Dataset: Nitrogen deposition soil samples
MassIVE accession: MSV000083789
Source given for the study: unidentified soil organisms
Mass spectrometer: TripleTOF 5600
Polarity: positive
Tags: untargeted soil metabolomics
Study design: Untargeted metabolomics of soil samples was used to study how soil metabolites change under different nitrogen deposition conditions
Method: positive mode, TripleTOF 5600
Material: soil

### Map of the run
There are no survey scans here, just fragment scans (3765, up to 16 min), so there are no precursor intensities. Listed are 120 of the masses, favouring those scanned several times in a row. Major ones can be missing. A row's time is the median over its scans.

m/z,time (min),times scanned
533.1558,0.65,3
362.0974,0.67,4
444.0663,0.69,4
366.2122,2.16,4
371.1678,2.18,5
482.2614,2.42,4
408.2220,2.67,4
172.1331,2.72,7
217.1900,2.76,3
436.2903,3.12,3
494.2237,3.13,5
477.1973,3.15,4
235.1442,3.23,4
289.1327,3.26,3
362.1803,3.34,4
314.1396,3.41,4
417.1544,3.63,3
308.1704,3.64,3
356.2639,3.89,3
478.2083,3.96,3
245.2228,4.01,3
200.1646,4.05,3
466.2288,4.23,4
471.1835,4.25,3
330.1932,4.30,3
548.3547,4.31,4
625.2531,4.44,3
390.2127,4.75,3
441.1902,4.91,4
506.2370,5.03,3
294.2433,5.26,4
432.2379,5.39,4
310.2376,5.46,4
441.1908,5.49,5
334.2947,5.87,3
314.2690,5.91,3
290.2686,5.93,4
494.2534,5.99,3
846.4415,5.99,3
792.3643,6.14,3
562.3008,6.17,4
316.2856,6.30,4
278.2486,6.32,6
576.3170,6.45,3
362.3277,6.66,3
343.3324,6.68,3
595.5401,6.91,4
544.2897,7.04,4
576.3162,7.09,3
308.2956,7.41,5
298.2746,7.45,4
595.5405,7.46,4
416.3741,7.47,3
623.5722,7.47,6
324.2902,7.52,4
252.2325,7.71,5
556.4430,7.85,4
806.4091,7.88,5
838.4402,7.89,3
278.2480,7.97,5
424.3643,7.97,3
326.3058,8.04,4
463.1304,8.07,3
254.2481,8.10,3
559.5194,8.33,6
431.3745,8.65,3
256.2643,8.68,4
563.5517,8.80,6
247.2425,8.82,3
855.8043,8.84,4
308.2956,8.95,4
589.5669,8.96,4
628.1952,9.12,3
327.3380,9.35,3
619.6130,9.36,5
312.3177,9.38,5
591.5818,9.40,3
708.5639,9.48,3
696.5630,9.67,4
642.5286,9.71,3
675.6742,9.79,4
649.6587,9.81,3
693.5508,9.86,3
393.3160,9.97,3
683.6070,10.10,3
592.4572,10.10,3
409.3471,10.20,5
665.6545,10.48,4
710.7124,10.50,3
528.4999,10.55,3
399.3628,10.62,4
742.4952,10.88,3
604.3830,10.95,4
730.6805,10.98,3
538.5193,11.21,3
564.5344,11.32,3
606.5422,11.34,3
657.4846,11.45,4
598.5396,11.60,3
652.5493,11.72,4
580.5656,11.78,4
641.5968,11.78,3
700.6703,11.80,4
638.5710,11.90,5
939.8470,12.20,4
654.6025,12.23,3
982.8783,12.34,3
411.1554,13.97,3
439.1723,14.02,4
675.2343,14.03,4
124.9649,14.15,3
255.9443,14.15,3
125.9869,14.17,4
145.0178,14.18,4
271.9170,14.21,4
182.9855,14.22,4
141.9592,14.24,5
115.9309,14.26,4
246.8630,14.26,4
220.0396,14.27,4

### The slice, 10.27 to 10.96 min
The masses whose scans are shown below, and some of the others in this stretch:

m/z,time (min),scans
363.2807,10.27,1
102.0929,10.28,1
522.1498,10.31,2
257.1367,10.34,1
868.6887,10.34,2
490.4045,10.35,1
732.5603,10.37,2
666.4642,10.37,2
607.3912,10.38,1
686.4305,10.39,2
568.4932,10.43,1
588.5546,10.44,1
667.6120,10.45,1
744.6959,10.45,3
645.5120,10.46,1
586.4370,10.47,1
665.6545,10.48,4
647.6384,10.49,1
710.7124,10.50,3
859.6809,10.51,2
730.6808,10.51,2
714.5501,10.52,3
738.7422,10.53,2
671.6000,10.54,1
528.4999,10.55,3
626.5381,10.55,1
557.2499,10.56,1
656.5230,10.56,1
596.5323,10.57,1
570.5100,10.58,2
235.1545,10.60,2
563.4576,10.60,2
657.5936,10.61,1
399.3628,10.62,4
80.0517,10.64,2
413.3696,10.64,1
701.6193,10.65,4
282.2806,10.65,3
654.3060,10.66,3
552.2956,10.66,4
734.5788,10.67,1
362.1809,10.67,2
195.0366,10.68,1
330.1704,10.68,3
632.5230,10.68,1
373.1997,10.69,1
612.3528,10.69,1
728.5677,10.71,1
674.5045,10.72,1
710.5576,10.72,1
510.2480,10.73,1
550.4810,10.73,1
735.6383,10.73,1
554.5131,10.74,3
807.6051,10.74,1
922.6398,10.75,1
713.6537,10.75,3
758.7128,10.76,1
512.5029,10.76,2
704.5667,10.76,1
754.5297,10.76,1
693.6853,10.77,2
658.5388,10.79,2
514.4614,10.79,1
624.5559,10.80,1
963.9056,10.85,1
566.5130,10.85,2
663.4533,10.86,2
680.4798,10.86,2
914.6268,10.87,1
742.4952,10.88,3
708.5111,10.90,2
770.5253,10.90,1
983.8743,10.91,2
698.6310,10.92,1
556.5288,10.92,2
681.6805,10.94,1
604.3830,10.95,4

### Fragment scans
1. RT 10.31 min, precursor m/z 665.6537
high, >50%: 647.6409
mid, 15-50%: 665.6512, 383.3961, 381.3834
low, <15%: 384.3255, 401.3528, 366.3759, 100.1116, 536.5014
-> Ion C42H85N2O3+, likely [M+H]+ of C42H84N2O3; structure open.
Peaks:
  100.1116 C6H14N+
  366.3759 C24H48NO+
  381.3834 C24H49N2O+
  536.5014 C34H66NO3+
  647.6409 C42H83N2O2+ loss of H2O
  665.6512 C42H85N2O3+ precursor
Chance of each structure for C42H84N2O3 [M+H]+:
  16% CCCCCCCCCCCCCCCCCC(=O)NCCCCCCNC(=O)CCCCCCCCCCC(O)CCCCCC (in silico)
  4% CCCCCCCCCCCCCCCCCC(=O)NCCCCCCNC(=O)CC(O)CCCCCCCCCCCCCCC (in silico)
  80% not listed

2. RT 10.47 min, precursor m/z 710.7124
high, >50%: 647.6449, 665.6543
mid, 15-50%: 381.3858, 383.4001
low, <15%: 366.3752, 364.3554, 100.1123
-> Tentative formulas, best first: C44H92N3O3+ 0.14. Mass differences fit C2H7N to 665.6543. Low-mass fragments fit 100.1123 C6H14N+.

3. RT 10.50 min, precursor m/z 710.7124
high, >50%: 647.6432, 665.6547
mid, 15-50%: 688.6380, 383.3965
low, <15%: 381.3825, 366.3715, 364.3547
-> Tentative formulas, best first: C49H92NO+ 0.19. Mass differences fit C2H7N to 665.6547.

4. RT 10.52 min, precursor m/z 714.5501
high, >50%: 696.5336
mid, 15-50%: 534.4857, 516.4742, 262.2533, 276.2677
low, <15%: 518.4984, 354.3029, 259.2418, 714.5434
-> The ion is C40H76NO9+.
Peaks:
  259.2418 C19H31+
  262.2533 C18H32N+
  276.2677 C19H34N+
  354.3029 C21H40NO3+
  518.4984 C34H64NO2+
  534.4857 C34H64NO3+

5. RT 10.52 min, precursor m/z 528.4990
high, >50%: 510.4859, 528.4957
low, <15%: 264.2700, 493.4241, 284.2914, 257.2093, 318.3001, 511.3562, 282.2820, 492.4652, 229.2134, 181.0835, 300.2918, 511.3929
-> Tentatively the lipid Cer 32:0;O3 (C32H65NO4, [M+H]+).
Peaks:
  257.2093 C15H29O3+
  264.2700 C18H34N+
  282.2820 C18H36NO+
  300.2918 C18H38NO2+
  318.3001 C18H40NO3+
  510.4859 C32H64NO3+ loss of H2O
  528.4957 C32H66NO4+ precursor

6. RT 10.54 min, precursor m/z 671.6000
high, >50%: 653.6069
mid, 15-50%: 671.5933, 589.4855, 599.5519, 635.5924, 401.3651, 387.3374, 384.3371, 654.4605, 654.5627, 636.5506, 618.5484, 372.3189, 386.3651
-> No annotation.

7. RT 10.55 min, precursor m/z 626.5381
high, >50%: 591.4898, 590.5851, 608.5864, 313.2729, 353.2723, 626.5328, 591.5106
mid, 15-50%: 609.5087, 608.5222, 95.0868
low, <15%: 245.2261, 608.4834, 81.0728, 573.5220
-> Tentative composition C37H72NO6+.

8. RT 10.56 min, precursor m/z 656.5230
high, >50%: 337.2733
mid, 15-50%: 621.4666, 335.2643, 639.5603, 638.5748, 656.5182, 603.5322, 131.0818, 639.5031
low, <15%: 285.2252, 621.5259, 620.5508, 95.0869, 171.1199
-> The ion is C41H70NO5+.
Peaks:
  95.0869 C7H11+
  337.2733 C21H37O3+
  639.5031 C41H67O5+ loss of NH3
  656.5182 C41H70NO5+ precursor

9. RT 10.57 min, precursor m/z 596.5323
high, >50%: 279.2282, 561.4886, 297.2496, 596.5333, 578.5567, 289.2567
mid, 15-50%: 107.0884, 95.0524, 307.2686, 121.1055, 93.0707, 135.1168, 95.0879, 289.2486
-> Low-mass fragments fit 93.0707 C7H9+.

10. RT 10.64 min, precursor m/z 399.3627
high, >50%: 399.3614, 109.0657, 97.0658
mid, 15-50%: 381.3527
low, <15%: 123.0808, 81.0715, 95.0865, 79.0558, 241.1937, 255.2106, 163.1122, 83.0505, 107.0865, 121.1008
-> The ion is C28H47O+. Class: Steroids and steroid derivatives.
Peaks:
  79.0558 C6H7+
  81.0715 C6H9+
  83.0505 C5H7O+
  95.0865 C7H11+
  97.0658 C6H9O+
  107.0865 C8H11+
  109.0657 C7H9O+
  121.1008 C9H13+
  123.0808 C8H11O+
  163.1122 C11H15O+
  241.1937 C18H25+
  255.2106 C19H27+
  381.3527 C28H45+ loss of H2O
  399.3614 C28H47O+ precursor

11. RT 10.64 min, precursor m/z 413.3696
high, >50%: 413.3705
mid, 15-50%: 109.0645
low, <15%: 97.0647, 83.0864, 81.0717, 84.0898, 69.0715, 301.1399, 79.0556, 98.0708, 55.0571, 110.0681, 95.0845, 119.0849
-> Ion C29H47O+, likely [M+H]+ of C29H46O; structure open. Class: Steroids and steroid derivatives. The selected precursor is its M+2 isotope peak.

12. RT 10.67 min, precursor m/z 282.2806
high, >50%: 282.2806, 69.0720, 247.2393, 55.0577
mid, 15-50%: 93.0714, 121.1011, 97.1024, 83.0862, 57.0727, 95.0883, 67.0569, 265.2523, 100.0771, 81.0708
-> The ion is C18H36NO+. Possibly formed in the source.

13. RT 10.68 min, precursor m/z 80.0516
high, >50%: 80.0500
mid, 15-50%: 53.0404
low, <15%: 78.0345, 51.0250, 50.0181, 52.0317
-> The ion is C5H6N+.

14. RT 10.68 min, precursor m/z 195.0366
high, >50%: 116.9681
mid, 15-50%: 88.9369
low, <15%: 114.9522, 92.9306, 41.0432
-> Reads as inorganic or metal-containing ion.

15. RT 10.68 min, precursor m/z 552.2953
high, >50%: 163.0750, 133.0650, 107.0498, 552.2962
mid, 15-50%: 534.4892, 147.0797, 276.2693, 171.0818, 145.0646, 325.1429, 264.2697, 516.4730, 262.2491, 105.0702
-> Tentative composition C32H42NO7+. This scan alone may not settle the call.
Peaks:
  105.0702 C8H9+
  107.0498 C7H7O+
  133.0650 C9H9O+
  145.0646 C10H9O+
  147.0797 C10H11O+
  163.0750 C10H11O2+
  171.0818 C12H11O+
  264.2697 C18H34N+
  276.2693 C19H34N+
  325.1429 C20H21O4+
  552.2962 C32H42NO7+ precursor

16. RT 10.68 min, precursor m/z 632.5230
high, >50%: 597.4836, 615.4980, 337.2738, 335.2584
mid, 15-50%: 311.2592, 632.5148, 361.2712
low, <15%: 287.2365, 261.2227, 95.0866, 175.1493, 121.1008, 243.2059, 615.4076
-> Level 3: DG 36:5 | C39H66O5 | [M+NH4]+.
Peaks:
  95.0866 C7H11+
  121.1008 C9H13+
  175.1493 C13H19+
  261.2227 C18H29O+
  287.2365 C20H31O+
  311.2592 C19H35O3+
  335.2584 C21H35O3+
  337.2738 C21H37O3+
  361.2712 C23H37O3+
  597.4836 C39H65O4+ loss of H2O + NH3
  615.4980 C39H67O5+ loss of NH3

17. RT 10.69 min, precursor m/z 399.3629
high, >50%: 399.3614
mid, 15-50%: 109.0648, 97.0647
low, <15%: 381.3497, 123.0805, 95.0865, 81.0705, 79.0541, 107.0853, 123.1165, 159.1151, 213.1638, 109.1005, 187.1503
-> [M+H]+ of C28H46O; best candidate, uncertain: campest-4-en-3-one, CC(C)C(C)CCC(C)C1CCC2C3CCC4=CC(=O)CCC4(C)C3CCC12C.
Peaks:
  79.0541 C6H7+
  81.0705 C6H9+
  95.0865 C7H11+
  97.0647 C6H9O+
  107.0853 C8H11+
  109.0648 C7H9O+
  109.1005 C8H13+
  123.0805 C8H11O+
  123.1165 C9H15+
  187.1503 C14H19+
  213.1638 C16H21+
  381.3497 C28H45+ loss of H2O
  399.3614 C28H47O+ precursor
Chance of each structure for C28H46O [M+H]+:
  69% campest-4-en-3-one, CC(C)C(C)CCC(C)C1CCC2C3CCC4=CC(=O)CCC4(C)C3CCC12C
  3% CCC(C)CCCC(C)C1CCC2C3CCC4=CC(=O)CCC4(C)C3CCC12C
  28% not listed

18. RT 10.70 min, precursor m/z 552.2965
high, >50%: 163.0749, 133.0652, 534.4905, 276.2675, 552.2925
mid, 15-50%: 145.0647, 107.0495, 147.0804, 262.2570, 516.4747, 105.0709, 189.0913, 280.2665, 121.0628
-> Tentative composition C32H42NO7+. This scan alone may not settle the call.
Peaks:
  105.0709 C8H9+
  107.0495 C7H7O+
  133.0652 C9H9O+
  145.0647 C10H9O+
  147.0804 C10H11O+
  163.0749 C10H11O2+
  189.0913 C12H13O2+
  276.2675 C19H34N+
  280.2665 C18H34NO+
  552.2925 C32H42NO7+ precursor

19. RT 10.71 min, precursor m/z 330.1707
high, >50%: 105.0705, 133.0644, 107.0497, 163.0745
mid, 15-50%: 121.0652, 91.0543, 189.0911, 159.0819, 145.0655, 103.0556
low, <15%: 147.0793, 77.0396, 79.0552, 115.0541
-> Tentatively c1cc(OCC2CO2)ccc1Cc1ccc(OCC2CO2)cc1 or a related isomer (C19H20O4, [M+NH4]+). Class: Benzene and substituted derivatives.
Peaks:
  77.0396 C6H5+
  79.0552 C6H7+
  91.0543 C7H7+
  103.0556 C8H7+
  105.0705 C8H9+
  107.0497 C7H7O+
  115.0541 C9H7+
  121.0652 C8H9O+
  133.0644 C9H9O+
  145.0655 C10H9O+
  147.0793 C10H11O+
  159.0819 C11H11O+
  163.0745 C10H11O2+
  189.0911 C12H13O2+
Chance of each structure for C19H20O4 [M+NH4]+:
  30% c1cc(OCC2CO2)ccc1Cc1ccc(OCC2CO2)cc1
  12% c1ccc(OCC2CO2)c(Cc2ccccc2OCC2CO2)c1
  7% c1ccc(OCC2CO2)c(Cc2ccc(OCC3CO3)cc2)c1
  51% not listed

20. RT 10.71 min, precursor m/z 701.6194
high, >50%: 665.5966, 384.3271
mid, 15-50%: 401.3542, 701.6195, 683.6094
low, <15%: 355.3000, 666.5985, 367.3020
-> Tentatively CCCCCCC(O)CCCCCCCCCCC(=O)NCc1cccc(CNC(=O)CCCCCCCCCCC(O)CCCCCC)c1 or a related isomer (C44H80N2O4, [M+H]+).
Peaks:
  355.3000 C25H39O+
  367.3020 C26H39O+
  384.3271 C26H42NO+
  401.3542 C26H45N2O+
  665.5966 C44H77N2O2+ loss of 2 H2O
  683.6094 C44H79N2O3+ loss of H2O
  701.6195 C44H81N2O4+ precursor

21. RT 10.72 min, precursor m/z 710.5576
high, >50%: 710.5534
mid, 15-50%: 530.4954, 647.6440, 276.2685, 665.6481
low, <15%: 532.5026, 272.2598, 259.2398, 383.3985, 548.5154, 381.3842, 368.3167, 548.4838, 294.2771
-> The ion is C41H76NO8+. Class: Sphingolipids.
Peaks:
  272.2598 C16H34NO2+
  276.2685 C19H34N+
  294.2771 C19H36NO+
  368.3167 C22H42NO3+
  530.4954 C35H64NO2+
  548.4838 C38H62NO+
  548.5154 C39H66N+
  710.5534 C41H76NO8+ precursor

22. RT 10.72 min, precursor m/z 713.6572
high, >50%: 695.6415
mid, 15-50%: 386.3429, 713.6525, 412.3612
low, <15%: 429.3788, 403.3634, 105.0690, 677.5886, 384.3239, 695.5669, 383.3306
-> Tentative composition C46H85N2O3+.
Peaks:
  105.0690 C8H9+
  384.3239 C26H42NO+
  386.3429 C26H44NO+
  412.3612 C28H46NO+
  695.6415 C46H83N2O2+ loss of H2O
  713.6525 C46H85N2O3+ precursor

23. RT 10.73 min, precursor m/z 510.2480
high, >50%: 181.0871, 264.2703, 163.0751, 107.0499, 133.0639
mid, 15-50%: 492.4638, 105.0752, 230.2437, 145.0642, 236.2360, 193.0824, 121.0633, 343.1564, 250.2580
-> Tentative composition C29H36NO7+. This ion alone may not settle the call.
Peaks:
  107.0499 C7H7O+
  133.0639 C9H9O+
  145.0642 C10H9O+
  163.0751 C10H11O2+
  181.0871 C10H13O3+
  343.1564 C20H23O5+

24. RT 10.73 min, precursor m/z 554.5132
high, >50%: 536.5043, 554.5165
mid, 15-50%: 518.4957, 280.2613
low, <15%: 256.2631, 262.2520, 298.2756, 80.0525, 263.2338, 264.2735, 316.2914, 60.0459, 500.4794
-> The ion is C34H68NO4+.
Peaks:
  60.0459 C2H6NO+
  256.2631 C16H34NO+
  262.2520 C18H32N+
  280.2613 C18H34NO+
  298.2756 C18H36NO2+
  518.4957 C34H64NO2+ loss of 2 H2O
  536.5043 C34H66NO3+ loss of H2O
  554.5165 C34H68NO4+ precursor

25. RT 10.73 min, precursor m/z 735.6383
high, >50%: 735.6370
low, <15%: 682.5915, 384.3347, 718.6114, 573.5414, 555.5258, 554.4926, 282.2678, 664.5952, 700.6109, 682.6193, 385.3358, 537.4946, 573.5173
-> Tentative formulas, best first: C48H83N2O3+ 0.24. Mass differences fit NH3 to 718.6114.

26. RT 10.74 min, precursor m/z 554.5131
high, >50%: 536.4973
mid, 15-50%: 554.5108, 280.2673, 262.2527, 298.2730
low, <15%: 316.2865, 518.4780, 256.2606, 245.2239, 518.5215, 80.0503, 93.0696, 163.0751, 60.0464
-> The ion is C34H68NO4+. This scan alone may not settle the call.

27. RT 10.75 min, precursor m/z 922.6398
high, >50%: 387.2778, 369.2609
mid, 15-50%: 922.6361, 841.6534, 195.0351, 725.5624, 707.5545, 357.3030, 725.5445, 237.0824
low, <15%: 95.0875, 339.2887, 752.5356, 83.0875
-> Tentative composition C48H93NO13P+.
Peaks:
  339.2887 C21H39O3+
  922.6361 C48H93NO13P+ precursor

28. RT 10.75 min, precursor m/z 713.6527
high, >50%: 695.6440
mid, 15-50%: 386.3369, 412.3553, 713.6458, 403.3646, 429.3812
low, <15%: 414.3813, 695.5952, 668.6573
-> Tentative composition C46H85N2O3+.
Peaks:
  412.3553 C28H46NO+
  429.3812 C28H49N2O+
  695.6440 C46H83N2O2+ loss of H2O

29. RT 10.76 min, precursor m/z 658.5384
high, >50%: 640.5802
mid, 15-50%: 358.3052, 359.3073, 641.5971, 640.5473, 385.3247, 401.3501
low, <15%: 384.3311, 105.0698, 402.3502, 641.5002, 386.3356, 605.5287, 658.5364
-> Tentative composition C41H72NO5+. This scan alone may not settle the call. Much of the strong signal is not assigned to this ion.

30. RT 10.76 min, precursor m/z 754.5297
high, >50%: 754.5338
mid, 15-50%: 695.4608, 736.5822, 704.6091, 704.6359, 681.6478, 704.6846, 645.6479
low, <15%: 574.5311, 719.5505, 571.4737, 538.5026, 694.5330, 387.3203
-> Mass differences fit C3H9N to 695.4608.

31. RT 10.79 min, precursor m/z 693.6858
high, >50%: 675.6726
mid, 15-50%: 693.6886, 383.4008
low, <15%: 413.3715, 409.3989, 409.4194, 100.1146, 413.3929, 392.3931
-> Ion C44H89N2O3+, likely [M+H]+ of C44H88N2O3; structure open.
Peaks:
  383.4008 C24H51N2O+
  392.3931 C26H50NO+
  409.4194 C26H53N2O+
  413.3715 C24H49N2O3+
  675.6726 C44H87N2O2+ loss of H2O
  693.6886 C44H89N2O3+ precursor

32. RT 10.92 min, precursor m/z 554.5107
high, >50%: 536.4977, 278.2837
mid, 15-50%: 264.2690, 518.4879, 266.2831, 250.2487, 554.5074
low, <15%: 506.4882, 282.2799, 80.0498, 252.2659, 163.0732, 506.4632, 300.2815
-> Tentative composition C34H68NO4+. This scan alone may not settle the call.

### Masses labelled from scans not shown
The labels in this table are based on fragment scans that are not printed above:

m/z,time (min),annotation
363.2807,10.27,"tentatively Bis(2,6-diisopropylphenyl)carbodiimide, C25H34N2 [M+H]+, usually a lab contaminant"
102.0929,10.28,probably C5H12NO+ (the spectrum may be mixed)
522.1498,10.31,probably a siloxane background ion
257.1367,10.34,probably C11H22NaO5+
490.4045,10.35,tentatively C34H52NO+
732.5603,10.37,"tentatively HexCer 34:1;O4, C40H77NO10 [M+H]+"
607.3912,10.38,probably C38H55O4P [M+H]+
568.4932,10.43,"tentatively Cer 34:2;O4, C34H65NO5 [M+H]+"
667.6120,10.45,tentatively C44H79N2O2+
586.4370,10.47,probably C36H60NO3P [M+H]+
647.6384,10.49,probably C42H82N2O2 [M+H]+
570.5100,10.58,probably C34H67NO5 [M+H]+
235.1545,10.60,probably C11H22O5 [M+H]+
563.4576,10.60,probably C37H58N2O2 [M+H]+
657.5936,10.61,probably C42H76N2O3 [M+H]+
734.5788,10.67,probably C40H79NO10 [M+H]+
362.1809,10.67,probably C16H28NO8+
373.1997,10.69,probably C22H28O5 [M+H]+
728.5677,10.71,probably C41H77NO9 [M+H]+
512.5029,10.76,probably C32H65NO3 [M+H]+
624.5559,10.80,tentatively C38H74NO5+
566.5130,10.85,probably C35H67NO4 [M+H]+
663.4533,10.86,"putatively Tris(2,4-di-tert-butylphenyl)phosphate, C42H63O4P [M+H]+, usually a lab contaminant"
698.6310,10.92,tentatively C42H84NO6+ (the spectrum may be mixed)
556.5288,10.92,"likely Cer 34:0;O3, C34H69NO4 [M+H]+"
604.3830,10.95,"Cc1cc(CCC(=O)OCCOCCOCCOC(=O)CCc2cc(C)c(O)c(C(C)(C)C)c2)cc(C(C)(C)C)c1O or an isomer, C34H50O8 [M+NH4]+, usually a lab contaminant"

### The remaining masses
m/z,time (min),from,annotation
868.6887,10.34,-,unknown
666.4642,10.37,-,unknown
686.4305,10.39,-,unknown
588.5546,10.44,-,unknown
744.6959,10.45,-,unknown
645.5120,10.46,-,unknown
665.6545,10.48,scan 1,probably C42H84N2O3 [M+H]+
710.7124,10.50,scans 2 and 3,unknown
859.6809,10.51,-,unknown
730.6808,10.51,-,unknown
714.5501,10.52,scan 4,C40H76NO9+
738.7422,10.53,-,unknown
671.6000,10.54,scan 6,unknown
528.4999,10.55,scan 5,"tentatively Cer 32:0;O3, C32H65NO4 [M+H]+"
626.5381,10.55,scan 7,tentatively C37H72NO6+
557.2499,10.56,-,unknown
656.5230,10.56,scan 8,C41H70NO5+
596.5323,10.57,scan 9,unknown
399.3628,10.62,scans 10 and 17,"tentatively campest-4-en-3-one, C28H46O [M+H]+"
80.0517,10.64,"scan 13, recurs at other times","probably C5H6N+ (perhaps background, or a peak's tail)"
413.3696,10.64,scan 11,perhaps an isotope peak of C29H47O+
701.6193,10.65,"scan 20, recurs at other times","tentatively CCCCCCC(O)CCCCCCCCCCC(=O)NCc1cccc(CNC(=O)CCCCCCCCCCC(O)CCCCCC)c1 or an isomer, C44H80N2O4 [M+H]+, usually a lab contaminant (perhaps background, or a peak's tail)"
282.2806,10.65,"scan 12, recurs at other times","probably C18H36NO+ (perhaps background, or a peak's tail)"
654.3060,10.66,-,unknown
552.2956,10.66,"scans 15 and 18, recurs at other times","tentatively C32H42NO7+ (perhaps background, or a peak's tail)"
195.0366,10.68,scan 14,probably an inorganic or metal-containing ion
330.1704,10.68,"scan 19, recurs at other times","tentatively c1cc(OCC2CO2)ccc1Cc1ccc(OCC2CO2)cc1 or an isomer, C19H20O4 [M+NH4]+, usually a lab contaminant (perhaps background, or a peak's tail)"
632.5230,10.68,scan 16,"DG 36:5, C39H66O5 [M+NH4]+"
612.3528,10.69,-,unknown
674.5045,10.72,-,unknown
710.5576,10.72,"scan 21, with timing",probably [M+H-H2O]+ of the molecule that gives 728.5677 (C41H77NO9)
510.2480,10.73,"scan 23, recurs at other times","tentatively C29H36NO7+ (perhaps background, or a peak's tail)"
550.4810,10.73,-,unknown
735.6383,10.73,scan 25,unknown
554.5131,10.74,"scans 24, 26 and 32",C34H68NO4+
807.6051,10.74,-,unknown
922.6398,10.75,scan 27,tentatively C48H93NO13P+
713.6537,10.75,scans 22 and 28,tentatively C46H85N2O3+
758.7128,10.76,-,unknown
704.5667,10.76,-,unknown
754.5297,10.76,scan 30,unknown
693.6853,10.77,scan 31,probably C44H88N2O3 [M+H]+
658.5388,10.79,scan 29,tentatively C41H72NO5+ (the spectrum may be mixed)
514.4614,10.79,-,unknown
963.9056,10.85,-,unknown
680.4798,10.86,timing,"probably [M+NH4]+ of the molecule that gives 663.4533 (putatively Tris(2,4-di-tert-butylphenyl)phosphate), usually a lab contaminant"
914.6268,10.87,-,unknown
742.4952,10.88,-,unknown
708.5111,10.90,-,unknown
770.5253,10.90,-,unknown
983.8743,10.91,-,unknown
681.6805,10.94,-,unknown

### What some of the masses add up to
- At 10.71 min, 2 masses probably come from one molecule, C41H77NO9: 728.5677 [M+H]+ and 710.5576 [M+H-H2O]+.
- At 10.86 min, 2 masses probably come from one molecule, putatively Tris(2,4-di-tert-butylphenyl)phosphate (C42H63O4P), usually a lab contaminant: 663.4533 [M+H]+ and 680.4798 [M+NH4]+.